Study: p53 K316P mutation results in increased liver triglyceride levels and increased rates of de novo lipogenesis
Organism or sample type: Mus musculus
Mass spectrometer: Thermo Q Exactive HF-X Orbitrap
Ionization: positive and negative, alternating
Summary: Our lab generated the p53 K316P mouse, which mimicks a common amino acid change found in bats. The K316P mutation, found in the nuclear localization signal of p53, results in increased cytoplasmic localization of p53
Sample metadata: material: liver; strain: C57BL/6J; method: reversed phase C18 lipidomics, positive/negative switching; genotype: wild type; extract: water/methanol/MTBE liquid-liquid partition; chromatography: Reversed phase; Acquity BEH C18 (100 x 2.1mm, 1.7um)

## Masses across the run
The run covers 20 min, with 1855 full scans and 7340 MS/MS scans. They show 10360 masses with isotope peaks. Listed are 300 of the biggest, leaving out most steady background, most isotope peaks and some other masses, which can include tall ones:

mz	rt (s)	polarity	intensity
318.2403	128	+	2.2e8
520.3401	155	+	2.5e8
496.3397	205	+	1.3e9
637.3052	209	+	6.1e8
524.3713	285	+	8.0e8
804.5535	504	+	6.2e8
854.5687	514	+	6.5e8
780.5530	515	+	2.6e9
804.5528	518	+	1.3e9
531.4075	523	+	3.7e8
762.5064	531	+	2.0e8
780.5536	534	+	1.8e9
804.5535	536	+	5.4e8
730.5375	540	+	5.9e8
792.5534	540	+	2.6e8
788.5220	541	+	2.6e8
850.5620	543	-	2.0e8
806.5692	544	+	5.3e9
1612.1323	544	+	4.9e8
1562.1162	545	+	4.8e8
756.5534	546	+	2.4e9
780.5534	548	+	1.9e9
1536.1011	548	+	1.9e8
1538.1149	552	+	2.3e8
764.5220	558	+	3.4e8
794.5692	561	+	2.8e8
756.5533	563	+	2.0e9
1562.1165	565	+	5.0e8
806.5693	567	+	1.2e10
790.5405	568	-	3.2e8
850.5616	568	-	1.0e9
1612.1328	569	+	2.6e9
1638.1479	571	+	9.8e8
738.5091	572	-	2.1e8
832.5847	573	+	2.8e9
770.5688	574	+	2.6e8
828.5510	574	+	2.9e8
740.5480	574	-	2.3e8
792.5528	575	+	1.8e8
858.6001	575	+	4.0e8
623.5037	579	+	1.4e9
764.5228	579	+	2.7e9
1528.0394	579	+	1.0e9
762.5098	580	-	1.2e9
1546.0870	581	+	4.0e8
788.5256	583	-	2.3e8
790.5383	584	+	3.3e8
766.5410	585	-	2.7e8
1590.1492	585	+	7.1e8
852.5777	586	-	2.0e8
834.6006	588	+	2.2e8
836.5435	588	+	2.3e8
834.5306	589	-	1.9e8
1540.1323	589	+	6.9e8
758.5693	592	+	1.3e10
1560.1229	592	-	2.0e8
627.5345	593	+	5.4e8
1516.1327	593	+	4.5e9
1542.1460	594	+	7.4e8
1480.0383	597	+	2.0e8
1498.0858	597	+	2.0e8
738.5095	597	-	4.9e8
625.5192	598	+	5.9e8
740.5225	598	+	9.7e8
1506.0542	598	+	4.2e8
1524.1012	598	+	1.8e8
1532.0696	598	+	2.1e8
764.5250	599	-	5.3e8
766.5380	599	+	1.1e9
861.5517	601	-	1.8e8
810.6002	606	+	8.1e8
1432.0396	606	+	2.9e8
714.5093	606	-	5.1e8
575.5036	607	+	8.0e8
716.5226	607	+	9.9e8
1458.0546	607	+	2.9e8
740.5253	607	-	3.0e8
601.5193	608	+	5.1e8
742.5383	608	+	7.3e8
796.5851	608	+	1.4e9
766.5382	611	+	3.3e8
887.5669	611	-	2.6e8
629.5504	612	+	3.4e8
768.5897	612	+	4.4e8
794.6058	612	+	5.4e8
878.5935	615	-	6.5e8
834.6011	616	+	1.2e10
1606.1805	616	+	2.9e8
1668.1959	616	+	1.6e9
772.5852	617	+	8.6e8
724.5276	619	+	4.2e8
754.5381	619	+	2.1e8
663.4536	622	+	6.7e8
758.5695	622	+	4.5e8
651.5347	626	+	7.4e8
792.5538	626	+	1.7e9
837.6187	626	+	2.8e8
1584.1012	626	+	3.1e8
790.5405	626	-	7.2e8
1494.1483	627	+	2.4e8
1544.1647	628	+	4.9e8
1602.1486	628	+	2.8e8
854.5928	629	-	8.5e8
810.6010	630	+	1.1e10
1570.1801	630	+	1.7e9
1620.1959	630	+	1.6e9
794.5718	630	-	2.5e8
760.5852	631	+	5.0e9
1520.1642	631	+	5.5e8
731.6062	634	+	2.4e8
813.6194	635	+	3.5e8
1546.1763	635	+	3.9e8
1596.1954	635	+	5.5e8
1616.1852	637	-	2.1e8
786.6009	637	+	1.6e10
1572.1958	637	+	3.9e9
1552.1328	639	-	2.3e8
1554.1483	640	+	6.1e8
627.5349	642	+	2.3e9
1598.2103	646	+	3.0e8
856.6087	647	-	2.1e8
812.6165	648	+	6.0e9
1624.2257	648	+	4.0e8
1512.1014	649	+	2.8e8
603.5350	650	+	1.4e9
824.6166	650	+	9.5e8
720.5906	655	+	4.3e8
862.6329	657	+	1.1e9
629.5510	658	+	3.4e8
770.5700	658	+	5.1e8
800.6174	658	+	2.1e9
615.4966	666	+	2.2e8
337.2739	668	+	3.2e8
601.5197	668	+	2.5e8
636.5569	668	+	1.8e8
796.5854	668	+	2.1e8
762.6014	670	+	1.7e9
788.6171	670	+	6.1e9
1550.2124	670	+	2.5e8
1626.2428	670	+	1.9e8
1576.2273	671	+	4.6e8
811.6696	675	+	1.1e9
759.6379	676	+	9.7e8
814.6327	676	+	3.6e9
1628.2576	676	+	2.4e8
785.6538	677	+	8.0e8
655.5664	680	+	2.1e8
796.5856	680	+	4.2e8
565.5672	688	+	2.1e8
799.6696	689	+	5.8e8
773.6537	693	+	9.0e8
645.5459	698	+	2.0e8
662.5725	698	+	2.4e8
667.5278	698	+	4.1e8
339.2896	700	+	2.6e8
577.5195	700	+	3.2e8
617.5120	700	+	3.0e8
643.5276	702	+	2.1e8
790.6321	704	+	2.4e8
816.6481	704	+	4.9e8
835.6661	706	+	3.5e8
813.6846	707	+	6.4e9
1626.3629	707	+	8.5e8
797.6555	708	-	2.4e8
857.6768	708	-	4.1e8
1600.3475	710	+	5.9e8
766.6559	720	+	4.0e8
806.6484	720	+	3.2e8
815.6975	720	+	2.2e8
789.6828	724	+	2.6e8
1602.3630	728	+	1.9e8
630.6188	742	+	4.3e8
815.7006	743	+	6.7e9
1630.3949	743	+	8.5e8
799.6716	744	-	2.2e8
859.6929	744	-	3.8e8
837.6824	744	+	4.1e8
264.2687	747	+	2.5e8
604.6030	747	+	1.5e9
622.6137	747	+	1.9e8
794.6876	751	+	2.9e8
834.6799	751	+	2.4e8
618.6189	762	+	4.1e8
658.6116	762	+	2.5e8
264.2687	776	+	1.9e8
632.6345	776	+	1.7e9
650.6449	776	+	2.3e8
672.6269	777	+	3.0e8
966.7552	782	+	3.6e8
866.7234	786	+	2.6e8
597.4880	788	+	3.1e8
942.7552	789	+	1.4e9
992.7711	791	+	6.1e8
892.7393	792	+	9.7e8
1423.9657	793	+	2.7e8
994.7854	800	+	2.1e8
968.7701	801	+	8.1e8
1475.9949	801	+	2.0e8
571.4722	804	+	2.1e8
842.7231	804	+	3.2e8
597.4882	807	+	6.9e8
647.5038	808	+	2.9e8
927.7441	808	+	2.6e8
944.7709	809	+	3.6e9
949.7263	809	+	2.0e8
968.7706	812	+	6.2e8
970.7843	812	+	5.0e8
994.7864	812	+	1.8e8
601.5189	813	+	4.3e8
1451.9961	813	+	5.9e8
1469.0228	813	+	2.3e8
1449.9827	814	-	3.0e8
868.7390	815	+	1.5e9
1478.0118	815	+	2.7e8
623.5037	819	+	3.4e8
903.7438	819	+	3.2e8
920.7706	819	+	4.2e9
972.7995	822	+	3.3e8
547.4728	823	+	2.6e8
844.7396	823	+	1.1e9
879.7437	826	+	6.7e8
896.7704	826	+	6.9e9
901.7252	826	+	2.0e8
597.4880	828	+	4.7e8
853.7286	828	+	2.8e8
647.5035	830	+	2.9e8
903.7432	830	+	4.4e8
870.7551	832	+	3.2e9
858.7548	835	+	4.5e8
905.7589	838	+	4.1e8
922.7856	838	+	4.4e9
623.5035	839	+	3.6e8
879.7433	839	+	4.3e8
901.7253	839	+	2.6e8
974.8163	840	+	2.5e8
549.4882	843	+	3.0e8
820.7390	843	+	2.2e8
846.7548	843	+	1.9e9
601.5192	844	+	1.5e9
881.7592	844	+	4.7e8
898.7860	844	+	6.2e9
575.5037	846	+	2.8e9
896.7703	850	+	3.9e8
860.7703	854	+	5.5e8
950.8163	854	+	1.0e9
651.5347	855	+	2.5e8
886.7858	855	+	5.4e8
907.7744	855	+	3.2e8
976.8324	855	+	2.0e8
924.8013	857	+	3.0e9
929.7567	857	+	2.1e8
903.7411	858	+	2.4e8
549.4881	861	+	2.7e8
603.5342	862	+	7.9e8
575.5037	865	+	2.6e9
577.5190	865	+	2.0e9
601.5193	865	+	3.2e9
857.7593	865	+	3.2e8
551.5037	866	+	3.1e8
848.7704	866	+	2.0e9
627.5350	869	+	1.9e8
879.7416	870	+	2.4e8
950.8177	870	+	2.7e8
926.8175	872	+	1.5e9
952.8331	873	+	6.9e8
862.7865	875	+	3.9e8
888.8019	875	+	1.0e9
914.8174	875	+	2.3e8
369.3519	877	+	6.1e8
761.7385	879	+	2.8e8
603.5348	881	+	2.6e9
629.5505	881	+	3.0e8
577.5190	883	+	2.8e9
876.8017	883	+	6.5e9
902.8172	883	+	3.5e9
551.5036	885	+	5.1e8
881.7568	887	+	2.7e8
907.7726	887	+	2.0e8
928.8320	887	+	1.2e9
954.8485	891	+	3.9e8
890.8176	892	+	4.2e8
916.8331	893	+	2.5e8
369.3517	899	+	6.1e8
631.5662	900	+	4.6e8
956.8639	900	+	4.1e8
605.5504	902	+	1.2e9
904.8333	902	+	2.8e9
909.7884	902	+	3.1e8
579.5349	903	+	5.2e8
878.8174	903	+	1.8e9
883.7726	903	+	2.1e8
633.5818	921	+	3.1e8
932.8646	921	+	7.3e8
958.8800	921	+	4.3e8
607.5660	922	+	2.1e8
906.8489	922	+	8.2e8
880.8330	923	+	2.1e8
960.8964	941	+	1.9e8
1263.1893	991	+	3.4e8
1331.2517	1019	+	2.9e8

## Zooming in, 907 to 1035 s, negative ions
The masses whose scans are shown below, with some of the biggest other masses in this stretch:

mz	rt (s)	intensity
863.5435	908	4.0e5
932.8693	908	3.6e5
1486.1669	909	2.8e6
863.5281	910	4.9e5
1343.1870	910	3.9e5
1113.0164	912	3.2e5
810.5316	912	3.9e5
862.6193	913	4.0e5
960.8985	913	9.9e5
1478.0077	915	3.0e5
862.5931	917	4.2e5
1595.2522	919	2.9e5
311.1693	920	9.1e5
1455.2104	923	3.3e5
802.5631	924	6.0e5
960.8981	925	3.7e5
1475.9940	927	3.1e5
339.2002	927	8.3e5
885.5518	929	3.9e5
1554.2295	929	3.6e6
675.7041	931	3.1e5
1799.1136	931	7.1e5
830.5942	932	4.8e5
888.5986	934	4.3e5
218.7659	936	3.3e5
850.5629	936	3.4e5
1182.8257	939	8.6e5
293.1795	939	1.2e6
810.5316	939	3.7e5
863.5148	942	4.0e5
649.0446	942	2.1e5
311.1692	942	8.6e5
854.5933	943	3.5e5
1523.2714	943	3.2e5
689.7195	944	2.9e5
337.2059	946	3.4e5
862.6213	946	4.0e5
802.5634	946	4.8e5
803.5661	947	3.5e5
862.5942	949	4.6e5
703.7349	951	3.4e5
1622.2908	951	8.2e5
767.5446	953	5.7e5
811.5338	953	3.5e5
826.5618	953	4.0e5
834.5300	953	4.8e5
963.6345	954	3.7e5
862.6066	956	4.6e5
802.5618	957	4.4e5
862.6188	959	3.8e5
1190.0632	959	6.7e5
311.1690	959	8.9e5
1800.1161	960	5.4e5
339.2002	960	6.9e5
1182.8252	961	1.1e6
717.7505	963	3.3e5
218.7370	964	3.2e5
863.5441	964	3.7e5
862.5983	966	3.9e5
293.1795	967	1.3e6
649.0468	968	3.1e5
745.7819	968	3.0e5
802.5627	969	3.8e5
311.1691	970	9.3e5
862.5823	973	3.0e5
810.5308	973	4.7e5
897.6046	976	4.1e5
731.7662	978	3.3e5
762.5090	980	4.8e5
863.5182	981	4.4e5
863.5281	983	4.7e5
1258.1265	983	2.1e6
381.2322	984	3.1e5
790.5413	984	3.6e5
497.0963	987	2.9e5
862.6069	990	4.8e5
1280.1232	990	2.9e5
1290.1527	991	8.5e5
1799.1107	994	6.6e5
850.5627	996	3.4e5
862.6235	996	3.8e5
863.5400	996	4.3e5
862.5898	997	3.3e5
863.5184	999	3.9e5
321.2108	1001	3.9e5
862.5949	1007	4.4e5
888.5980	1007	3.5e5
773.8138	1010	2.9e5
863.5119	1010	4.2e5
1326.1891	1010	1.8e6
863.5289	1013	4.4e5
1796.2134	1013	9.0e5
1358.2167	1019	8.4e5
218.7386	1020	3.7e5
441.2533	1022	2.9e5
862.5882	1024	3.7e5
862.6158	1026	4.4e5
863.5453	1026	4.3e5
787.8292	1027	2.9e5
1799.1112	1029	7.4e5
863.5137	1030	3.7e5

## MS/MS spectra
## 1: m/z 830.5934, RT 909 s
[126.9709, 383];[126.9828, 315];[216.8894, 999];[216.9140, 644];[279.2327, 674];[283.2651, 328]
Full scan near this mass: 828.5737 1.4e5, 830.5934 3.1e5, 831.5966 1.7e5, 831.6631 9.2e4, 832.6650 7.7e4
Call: Ion formula probably C45H85NO10P-. Some main peaks are unassigned, so the spectrum may be mixed.

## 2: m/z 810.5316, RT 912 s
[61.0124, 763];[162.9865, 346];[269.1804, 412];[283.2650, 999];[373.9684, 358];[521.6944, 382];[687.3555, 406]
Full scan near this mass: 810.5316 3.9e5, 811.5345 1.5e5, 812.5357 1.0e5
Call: Ion formula probably C44H77NO10P-. This scan alone may not settle the call. Some main peaks are unassigned, so the spectrum may be mixed.

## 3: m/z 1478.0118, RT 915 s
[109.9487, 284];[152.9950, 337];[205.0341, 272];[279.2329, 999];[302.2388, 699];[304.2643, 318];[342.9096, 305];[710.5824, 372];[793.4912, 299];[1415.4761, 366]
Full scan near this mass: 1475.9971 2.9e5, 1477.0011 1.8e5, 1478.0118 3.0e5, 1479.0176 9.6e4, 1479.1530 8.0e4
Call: Tentatively the lipid CL 74:7 (C83H148O17P2, [M-H]-). Estimated probability 0.59.
Fragment ions:
- 279.2329: C18H31O2-

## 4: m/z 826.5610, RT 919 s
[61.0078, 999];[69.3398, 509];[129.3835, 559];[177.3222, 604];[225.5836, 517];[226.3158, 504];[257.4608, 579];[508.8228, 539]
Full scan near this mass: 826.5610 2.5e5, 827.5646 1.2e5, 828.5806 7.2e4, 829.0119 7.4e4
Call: Ion formula probably C45H81NO10P-. This scan alone may not settle the call. Some main peaks are unassigned, so the spectrum may be mixed.

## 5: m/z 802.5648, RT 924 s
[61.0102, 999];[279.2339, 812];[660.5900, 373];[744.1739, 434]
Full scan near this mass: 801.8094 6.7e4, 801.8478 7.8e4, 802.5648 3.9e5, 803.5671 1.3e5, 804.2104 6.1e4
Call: Ion formula probably C43H81NO10P-. This scan alone may not settle the call. Some main peaks are unassigned, so the spectrum may be mixed.

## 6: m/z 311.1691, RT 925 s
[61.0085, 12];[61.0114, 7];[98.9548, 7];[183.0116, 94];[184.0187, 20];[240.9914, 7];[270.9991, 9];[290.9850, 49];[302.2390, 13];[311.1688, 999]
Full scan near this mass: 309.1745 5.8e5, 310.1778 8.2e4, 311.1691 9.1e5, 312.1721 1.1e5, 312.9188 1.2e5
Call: Ion C17H27O3S-, likely [M-H]- of C17H28O3S; structure open.

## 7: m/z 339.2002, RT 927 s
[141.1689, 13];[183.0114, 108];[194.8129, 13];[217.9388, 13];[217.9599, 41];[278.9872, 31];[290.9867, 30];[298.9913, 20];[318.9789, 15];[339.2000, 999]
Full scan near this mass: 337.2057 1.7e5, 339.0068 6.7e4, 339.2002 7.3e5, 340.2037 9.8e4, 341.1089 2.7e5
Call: Ion C19H31O3S-, likely [M-H]- of C19H32O3S; structure open.

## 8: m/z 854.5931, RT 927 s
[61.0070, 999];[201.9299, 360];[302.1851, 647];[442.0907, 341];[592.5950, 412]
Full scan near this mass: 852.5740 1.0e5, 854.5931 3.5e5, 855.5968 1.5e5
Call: Ion formula probably C47H85NO10P-.

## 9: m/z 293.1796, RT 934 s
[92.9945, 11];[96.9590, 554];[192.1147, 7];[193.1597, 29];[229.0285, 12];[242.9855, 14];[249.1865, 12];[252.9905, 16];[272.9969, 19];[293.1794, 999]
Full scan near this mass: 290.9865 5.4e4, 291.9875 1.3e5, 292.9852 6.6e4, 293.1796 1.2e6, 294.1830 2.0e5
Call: Ion C14H29O4S-, likely [M-H]- of C14H30O4S; structure open.

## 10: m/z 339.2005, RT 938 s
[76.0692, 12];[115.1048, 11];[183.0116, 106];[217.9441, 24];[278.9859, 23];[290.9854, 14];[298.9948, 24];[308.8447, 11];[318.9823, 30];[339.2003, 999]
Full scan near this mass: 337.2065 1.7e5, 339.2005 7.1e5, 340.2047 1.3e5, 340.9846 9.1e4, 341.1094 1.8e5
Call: Ion C19H31O3S-, likely [M-H]- of C19H32O3S; structure open.

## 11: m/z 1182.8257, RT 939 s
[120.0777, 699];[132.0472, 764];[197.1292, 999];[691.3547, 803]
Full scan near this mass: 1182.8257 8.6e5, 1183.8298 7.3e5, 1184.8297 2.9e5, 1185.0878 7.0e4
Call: Ion formula probably C62H108N11O11-. This ion alone may not settle the call. Estimated probability 0.50.
Fragment ions:
- 691.3547: C30H47N10O9-
- 197.1292: C8H15N5O-•
- 120.0777: C3H10N3O2-

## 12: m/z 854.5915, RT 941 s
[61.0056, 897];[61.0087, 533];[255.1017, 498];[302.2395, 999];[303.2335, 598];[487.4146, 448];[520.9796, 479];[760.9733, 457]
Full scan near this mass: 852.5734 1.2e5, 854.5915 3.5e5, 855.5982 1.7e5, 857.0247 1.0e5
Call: Probably PC 38:4, C46H84NO8P, as [M+HCOO]-. Estimated probability 0.72.
Fragment ions:
- 303.2335: C20H31O2-
- 255.1017: C9H20O6P-

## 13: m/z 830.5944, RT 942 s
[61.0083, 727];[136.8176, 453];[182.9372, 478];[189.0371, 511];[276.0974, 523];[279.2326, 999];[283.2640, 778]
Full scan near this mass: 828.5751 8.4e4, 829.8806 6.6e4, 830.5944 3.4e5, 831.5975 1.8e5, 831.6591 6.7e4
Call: Ion formula probably C45H85NO10P-. This scan alone may not settle the call.

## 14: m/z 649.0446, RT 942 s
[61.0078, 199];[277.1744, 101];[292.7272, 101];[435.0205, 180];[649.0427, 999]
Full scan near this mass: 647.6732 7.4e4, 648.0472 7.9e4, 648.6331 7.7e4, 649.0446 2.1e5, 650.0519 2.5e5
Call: Reads as inorganic or metal-containing ion. This scan alone may not settle the call. Estimated probability 0.78.

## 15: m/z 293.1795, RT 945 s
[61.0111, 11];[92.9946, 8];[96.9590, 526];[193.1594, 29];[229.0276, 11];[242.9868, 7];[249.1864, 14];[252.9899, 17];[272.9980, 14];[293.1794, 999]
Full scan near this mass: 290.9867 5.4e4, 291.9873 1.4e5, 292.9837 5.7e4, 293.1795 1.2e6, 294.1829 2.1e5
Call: Ion C14H29O4S-, likely [M-H]- of C14H30O4S; structure open.

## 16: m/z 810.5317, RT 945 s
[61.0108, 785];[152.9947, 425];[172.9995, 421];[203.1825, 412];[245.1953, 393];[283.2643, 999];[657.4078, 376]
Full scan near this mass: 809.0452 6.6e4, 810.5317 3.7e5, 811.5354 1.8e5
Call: The ion is C44H77NO10P-. This scan alone may not settle the call.

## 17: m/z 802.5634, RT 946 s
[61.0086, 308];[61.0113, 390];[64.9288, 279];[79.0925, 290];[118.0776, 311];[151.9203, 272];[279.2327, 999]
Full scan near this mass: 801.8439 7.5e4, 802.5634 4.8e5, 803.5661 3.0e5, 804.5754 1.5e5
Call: The ion is C43H81NO10P-. This scan alone may not settle the call.

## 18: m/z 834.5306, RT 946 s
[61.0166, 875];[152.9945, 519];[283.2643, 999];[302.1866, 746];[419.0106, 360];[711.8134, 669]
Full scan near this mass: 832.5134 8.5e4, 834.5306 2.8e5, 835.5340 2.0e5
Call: Ion formula probably C46H77NO10P-. This scan alone may not settle the call.

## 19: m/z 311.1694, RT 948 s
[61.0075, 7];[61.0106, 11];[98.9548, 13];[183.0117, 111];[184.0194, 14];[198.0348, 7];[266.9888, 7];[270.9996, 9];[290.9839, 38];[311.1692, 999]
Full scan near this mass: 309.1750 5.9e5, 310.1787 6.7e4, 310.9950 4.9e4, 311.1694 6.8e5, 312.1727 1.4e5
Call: The ion is C17H27O3S-.

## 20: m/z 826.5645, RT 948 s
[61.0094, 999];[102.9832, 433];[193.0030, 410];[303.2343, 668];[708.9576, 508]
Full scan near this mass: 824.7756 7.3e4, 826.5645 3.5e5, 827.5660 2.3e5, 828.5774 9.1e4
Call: Probably PC 36:4, C44H80NO8P, as [M+HCOO]-. This scan alone may not settle the call. Estimated probability 0.74.
Fragment ions:
- 303.2343: C20H31O2-

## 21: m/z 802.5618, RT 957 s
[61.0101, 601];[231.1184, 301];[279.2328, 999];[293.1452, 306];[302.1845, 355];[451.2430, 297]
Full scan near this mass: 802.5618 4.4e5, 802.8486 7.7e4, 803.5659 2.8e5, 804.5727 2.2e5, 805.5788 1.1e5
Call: Ion formula probably C43H81NO10P-.

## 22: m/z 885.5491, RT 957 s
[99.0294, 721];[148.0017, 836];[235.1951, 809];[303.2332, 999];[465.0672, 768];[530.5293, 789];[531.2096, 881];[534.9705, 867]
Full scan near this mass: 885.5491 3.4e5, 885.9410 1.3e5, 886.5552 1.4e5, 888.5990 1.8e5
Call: Ion formula probably C47H82O13P-.

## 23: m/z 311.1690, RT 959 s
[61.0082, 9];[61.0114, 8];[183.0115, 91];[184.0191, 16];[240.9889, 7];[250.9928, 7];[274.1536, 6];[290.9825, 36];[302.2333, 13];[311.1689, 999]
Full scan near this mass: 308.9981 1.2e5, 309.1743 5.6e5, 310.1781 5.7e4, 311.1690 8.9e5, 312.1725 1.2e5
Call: The ion is C17H27O3S-.

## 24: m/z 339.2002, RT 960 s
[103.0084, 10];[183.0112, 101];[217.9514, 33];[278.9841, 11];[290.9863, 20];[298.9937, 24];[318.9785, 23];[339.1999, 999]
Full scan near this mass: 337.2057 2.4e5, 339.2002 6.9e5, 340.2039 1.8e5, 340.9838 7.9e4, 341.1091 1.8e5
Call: Ion C19H31O3S-, likely [M-H]- of C19H32O3S; structure open.

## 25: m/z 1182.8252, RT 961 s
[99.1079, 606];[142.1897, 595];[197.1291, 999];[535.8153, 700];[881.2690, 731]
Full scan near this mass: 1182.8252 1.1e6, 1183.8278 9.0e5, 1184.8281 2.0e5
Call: Ion formula probably C62H108N11O11-. This ion alone may not settle the call. Some main peaks are unassigned, so the spectrum may be mixed.

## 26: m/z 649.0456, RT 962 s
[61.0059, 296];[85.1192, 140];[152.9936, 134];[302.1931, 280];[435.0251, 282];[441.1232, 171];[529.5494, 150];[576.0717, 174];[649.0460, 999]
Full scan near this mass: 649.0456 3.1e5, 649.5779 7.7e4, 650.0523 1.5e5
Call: Reads as inorganic or metal-containing ion. This scan alone may not settle the call. Estimated probability 0.78.

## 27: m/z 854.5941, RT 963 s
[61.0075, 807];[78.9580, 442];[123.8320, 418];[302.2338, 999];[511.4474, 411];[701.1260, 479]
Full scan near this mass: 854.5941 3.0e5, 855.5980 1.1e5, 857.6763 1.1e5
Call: Ion formula probably C47H85NO10P-. This scan alone may not settle the call.

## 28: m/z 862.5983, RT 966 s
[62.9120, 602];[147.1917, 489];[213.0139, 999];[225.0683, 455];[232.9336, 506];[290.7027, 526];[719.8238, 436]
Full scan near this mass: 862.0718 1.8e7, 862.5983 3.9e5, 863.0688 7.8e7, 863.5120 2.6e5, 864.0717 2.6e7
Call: Ion formula probably C49H85NO9P-. The spectrum may be mixed.

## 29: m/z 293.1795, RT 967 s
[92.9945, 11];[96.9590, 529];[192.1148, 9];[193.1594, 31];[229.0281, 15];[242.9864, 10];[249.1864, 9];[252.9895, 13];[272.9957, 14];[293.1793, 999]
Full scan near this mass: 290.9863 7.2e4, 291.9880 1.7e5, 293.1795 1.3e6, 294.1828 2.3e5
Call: Ion C14H29O4S-, likely [M-H]- of C14H30O4S; structure open.

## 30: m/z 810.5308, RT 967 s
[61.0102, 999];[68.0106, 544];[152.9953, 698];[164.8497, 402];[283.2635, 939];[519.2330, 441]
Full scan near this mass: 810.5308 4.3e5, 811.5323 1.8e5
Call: Ion formula probably C44H77NO10P-. This scan alone may not settle the call.

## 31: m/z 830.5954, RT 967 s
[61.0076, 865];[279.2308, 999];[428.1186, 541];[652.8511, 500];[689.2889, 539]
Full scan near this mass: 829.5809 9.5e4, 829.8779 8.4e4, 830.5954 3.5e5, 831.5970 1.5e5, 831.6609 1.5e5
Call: Ion formula probably C45H85NO10P-. This scan alone may not settle the call.

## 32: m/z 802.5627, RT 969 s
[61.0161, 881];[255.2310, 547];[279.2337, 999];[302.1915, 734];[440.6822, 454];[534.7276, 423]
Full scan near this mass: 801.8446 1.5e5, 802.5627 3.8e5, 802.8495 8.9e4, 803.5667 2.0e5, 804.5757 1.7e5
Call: Ion formula probably C43H81NO10P-. This scan alone may not settle the call.

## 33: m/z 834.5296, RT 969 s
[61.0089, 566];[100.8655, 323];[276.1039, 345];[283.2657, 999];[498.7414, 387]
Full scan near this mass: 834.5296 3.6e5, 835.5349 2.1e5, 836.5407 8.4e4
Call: Tentatively the lipid PS 40:6 (C46H78NO10P, [M-H]-). Estimated probability 0.53.
Fragment ions:
- 283.2657: C18H35O2-
- 276.1039: C18H14NO2-

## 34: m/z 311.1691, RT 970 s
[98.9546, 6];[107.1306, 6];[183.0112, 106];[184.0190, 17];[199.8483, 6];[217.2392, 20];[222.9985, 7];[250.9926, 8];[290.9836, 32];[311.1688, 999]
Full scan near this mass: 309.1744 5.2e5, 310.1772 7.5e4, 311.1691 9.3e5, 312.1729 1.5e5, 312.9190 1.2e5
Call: The ion is C17H27O3S-.

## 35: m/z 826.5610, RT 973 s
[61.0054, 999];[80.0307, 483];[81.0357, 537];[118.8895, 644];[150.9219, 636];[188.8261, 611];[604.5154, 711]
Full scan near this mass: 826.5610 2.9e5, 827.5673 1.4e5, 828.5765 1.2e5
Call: Ion formula probably C45H81NO10P-. Some main peaks are unassigned, so the spectrum may be mixed.

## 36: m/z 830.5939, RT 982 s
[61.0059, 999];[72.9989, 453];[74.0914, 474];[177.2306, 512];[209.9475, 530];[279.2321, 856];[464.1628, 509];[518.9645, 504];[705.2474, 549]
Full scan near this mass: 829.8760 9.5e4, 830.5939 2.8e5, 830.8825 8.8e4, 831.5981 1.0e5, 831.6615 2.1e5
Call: Ion formula probably C45H85NO10P-. Some main peaks are unassigned, so the spectrum may be mixed.

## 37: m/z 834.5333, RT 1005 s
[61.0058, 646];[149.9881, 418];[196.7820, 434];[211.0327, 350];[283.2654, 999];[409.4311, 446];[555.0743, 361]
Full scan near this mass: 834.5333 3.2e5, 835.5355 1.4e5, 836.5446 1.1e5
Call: Tentatively the lipid PC 36:7 (C44H74NO8P, [M+CH3COO]-). This scan alone may not settle the call. Estimated probability 0.68.
Fragment ions:
- 283.2654: C18H35O2-

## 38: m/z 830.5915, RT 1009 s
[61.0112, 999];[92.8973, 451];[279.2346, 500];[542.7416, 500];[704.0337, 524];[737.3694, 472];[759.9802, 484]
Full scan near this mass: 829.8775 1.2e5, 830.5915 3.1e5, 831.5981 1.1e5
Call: Ion formula probably C45H85NO10P-. Some main peaks are unassigned, so the spectrum may be mixed.

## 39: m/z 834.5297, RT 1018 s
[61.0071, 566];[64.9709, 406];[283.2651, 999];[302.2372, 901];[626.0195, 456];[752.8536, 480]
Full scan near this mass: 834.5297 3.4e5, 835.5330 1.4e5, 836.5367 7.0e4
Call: Tentatively the lipid PS 40:6 (C46H78NO10P, [M-H]-).

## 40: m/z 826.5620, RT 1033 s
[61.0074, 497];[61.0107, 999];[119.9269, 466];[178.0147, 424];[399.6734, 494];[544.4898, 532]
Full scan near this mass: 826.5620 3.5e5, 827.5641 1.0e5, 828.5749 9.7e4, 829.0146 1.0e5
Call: Ion formula probably C45H81NO10P-. Some main peaks are unassigned, so the spectrum may be mixed.

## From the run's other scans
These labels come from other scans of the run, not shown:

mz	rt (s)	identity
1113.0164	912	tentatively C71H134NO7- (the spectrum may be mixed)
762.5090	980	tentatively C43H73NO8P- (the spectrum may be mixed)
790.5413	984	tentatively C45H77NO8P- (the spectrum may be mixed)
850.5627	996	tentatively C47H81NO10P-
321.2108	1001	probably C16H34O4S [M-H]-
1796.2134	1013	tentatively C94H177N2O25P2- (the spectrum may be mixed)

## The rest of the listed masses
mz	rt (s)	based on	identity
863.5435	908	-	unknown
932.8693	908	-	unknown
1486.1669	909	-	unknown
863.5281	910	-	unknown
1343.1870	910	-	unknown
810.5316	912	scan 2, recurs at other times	tentatively C44H77NO10P- (the spectrum may be mixed) (perhaps background, or a peak's tail)
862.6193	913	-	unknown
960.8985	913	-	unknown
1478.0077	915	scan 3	tentatively CL 74:7, C83H148O17P2 [M-H]-
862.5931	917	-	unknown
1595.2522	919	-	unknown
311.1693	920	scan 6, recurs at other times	probably C17H28O3S [M-H]- (perhaps background, or a peak's tail)
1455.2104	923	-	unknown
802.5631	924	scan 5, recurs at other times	tentatively C43H81NO10P- (the spectrum may be mixed) (perhaps background, or a peak's tail)
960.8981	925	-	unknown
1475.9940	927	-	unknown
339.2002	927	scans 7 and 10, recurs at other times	probably C19H32O3S [M-H]- (perhaps background, or a peak's tail)
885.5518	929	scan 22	tentatively C47H82O13P-
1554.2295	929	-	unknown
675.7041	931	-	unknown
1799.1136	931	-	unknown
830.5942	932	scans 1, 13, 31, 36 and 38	tentatively C45H85NO10P- (the spectrum may be mixed)
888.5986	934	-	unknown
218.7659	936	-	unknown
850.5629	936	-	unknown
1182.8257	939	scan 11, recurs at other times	tentatively C62H108N11O11- (perhaps background, or a peak's tail)
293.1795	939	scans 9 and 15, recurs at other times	probably C14H30O4S [M-H]- (perhaps background, or a peak's tail)
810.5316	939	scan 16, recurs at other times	probably C44H77NO10P- (perhaps background, or a peak's tail)
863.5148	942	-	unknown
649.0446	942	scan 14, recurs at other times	probably an inorganic or metal-containing ion (perhaps background, or a peak's tail)
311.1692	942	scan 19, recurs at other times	probably C17H27O3S- (perhaps background, or a peak's tail)
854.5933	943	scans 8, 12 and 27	likely PC 38:4, C46H84NO8P [M+HCOO]-
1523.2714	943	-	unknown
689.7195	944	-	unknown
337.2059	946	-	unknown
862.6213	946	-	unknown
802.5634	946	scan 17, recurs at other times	probably C43H81NO10P- (perhaps background, or a peak's tail)
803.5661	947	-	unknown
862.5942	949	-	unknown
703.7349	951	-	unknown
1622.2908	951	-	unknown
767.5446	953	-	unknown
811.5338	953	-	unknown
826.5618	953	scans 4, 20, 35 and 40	likely PC 36:4, C44H80NO8P [M+HCOO]-
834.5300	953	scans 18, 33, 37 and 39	tentatively PS 40:6, C46H78NO10P [M-H]-
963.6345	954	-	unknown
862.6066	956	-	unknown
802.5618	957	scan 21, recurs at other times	tentatively C43H81NO10P- (perhaps background, or a peak's tail)
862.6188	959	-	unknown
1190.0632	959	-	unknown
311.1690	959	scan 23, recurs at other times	probably C17H27O3S- (perhaps background, or a peak's tail)
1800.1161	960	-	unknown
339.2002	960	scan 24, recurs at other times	probably C19H32O3S [M-H]- (perhaps background, or a peak's tail)
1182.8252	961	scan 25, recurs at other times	tentatively C62H108N11O11- (the spectrum may be mixed) (perhaps background, or a peak's tail)
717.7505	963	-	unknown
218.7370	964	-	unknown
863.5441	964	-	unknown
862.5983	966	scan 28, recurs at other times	tentatively C49H85NO9P- (the spectrum may be mixed) (perhaps background, or a peak's tail)
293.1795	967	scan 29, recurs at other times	probably C14H30O4S [M-H]- (perhaps background, or a peak's tail)
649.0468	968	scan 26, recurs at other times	probably an inorganic or metal-containing ion (perhaps background, or a peak's tail)
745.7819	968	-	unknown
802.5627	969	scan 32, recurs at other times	tentatively C43H81NO10P- (perhaps background, or a peak's tail)
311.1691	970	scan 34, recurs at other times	probably C17H27O3S- (perhaps background, or a peak's tail)
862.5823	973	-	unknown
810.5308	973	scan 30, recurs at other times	tentatively C44H77NO10P- (perhaps background, or a peak's tail)
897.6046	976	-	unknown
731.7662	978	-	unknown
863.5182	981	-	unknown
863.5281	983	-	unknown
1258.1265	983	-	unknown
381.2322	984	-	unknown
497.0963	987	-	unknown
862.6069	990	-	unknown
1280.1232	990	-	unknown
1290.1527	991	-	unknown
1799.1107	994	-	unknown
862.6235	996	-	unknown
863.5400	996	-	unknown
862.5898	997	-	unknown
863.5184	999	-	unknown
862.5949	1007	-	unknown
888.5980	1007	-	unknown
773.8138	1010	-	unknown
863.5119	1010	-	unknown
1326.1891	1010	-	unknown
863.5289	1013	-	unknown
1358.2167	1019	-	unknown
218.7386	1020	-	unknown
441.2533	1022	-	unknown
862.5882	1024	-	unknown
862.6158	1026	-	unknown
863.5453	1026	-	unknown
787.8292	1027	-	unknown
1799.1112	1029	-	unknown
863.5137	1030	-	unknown